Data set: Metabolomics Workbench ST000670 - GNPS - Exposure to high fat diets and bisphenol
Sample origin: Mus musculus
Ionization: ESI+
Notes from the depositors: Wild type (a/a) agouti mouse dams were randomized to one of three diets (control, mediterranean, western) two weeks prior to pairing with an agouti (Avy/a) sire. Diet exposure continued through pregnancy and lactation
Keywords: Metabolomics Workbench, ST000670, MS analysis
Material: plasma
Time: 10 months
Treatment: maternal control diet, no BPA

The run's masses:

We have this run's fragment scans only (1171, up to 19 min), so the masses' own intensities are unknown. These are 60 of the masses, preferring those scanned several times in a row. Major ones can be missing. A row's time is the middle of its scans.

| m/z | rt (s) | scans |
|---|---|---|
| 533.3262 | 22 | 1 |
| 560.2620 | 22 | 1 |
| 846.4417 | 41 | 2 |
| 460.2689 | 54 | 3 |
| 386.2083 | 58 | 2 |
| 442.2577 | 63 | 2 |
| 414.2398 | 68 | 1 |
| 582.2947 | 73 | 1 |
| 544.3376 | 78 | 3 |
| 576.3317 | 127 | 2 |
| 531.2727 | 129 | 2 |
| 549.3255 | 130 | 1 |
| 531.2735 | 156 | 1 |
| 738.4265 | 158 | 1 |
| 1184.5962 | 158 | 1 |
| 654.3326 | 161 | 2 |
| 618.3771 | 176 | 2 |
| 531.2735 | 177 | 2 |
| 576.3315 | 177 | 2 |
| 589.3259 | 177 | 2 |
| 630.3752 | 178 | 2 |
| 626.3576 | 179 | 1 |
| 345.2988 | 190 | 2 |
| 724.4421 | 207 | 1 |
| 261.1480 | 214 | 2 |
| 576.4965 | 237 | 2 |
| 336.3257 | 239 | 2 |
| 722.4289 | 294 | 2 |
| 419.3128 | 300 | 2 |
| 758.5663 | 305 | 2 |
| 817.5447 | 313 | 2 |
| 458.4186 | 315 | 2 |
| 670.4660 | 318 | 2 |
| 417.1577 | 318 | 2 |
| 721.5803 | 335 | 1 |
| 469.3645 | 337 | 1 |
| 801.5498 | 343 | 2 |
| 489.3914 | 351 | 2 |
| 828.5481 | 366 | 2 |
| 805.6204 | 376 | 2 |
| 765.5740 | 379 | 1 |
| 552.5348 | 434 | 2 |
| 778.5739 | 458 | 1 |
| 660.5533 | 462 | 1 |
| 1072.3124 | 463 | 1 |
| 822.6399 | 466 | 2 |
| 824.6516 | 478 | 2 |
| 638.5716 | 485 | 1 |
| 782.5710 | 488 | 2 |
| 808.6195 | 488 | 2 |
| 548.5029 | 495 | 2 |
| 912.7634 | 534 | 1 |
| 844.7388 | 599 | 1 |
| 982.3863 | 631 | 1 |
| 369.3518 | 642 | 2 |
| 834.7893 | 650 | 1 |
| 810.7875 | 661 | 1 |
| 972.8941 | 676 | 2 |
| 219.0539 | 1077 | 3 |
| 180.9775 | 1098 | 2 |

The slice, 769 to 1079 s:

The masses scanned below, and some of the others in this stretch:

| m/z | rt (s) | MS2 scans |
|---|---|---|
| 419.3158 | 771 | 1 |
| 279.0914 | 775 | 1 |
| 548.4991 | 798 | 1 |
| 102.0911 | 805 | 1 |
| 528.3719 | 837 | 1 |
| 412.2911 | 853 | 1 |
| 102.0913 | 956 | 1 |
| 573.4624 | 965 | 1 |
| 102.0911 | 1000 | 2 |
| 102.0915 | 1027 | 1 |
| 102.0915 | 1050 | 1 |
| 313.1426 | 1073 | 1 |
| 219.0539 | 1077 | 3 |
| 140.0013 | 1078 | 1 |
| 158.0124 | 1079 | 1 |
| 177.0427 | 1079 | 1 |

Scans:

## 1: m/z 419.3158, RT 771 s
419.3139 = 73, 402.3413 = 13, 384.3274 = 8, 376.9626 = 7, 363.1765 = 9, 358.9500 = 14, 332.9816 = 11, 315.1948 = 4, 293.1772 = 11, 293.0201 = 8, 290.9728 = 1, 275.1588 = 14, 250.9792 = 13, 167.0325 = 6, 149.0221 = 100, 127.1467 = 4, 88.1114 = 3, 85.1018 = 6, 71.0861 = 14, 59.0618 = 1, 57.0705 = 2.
Best ion formula, uncertain: C26H43O4+. The call may need more than this one scan.

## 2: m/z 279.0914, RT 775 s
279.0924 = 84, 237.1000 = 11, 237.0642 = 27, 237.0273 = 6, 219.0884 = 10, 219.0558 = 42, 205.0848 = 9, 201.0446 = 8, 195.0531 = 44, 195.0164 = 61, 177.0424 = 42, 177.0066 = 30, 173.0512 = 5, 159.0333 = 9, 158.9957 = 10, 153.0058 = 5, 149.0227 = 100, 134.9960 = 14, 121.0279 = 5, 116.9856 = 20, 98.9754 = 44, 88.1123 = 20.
Reads as calcium adduct ion (CaC10H23O4S+). Estimated probability 0.68.

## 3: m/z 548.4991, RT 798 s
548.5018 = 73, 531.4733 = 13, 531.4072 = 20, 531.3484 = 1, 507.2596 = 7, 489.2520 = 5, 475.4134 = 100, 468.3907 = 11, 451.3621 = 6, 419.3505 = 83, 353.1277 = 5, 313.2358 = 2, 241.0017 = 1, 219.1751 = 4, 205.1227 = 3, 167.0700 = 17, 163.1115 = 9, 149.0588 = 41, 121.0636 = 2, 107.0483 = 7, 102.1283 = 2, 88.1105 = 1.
[M+NH4]+ of C35H62O3; probably Irganox 1076, CCCCCCCCCCCCCCCCCCOC(=O)CCc1cc(C(C)(C)C)c(O)c(C(C)(C)C)c1 or a near isomer. Estimated probability 0.76. Likely class: Fatty Acyls.
Fragment ions: 548.5018 precursor; 475.4134 C31H55O3+ (C4H11N lost); 419.3505 C27H47O3+; 219.1751 C15H23O+; 167.0700 C9H11O3+; 163.1115 C11H15O+; 149.0588 C9H9O2+; 107.0483 C7H7O+

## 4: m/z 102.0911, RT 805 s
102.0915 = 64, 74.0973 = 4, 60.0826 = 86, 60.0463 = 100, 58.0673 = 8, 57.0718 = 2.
Best ion formula, uncertain: C5H12NO+.

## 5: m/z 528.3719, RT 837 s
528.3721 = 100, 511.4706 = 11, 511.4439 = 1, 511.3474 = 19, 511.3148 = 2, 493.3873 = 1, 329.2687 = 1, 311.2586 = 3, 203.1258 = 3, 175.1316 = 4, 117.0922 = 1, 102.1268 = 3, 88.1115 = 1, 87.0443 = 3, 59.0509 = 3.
Losses from the precursor: NH3 to 511.3474. By mass alone: 102.1268 C6H16N+, 88.1115 C5H14N+, 87.0443 C4H7O2+.

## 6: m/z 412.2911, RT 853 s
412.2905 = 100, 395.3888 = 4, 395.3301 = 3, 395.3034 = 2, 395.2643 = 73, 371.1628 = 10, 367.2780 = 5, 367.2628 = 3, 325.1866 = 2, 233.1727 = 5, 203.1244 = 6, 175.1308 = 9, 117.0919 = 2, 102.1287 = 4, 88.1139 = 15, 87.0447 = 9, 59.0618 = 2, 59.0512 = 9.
Losses from the precursor: NH3 to 395.2643. By mass alone: 87.0447 C4H7O2+.

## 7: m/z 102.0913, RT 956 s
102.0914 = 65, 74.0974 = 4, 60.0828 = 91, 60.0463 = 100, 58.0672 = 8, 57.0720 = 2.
Best ion formula, uncertain: C5H12NO+.

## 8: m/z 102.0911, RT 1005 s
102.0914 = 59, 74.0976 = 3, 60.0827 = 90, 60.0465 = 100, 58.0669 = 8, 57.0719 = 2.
Best ion formula, uncertain: C5H12NO+.

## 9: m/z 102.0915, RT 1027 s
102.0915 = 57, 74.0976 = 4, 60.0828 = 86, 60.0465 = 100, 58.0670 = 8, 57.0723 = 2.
Best ion formula, uncertain: C5H12NO+.

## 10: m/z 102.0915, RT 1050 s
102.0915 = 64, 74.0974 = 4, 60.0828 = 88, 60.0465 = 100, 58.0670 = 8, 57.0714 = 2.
Best ion formula, uncertain: C5H12NO+.

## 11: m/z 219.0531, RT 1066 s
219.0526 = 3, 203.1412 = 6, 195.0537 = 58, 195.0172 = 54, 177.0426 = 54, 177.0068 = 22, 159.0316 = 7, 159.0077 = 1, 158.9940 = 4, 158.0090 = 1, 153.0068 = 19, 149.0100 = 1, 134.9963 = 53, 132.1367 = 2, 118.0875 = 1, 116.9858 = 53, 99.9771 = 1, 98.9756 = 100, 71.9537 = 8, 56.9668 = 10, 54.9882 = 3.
Losses from the precursor: C2H2O to 177.0426, C3H6 to 177.0068.

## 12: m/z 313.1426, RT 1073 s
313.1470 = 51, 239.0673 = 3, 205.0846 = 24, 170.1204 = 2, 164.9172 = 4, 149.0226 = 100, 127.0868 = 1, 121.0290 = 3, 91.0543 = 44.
Tentative formulas, best first: C19H21O4+ 0.85. Assuming C19H21O4+: peaks explained: 205.0846 C12H13O3+, 149.0226 C8H5O3+, 91.0543 C7H7+.

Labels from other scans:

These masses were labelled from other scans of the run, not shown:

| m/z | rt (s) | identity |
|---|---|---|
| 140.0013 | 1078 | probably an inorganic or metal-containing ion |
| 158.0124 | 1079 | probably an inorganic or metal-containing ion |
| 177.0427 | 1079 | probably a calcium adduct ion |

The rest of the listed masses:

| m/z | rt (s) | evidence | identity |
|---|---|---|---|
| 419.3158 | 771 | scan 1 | tentatively C26H43O4+ |
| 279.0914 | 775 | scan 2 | probably a calcium adduct ion |
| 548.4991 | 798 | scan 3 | likely Irganox 1076 or an isomer, C35H62O3 [M+NH4]+, usually a lab contaminant |
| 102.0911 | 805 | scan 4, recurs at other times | tentatively C5H12NO+ (perhaps background, or a peak's tail) |
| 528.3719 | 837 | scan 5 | unlabelled |
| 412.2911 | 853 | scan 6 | unlabelled |
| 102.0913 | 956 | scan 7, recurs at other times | tentatively C5H12NO+ (perhaps background, or a peak's tail) |
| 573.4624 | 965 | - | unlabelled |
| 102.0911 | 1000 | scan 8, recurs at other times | tentatively C5H12NO+ (perhaps background, or a peak's tail) |
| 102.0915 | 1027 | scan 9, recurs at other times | tentatively C5H12NO+ (perhaps background, or a peak's tail) |
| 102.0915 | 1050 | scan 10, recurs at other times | tentatively C5H12NO+ (perhaps background, or a peak's tail) |
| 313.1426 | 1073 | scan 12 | unlabelled |
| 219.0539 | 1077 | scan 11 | unlabelled |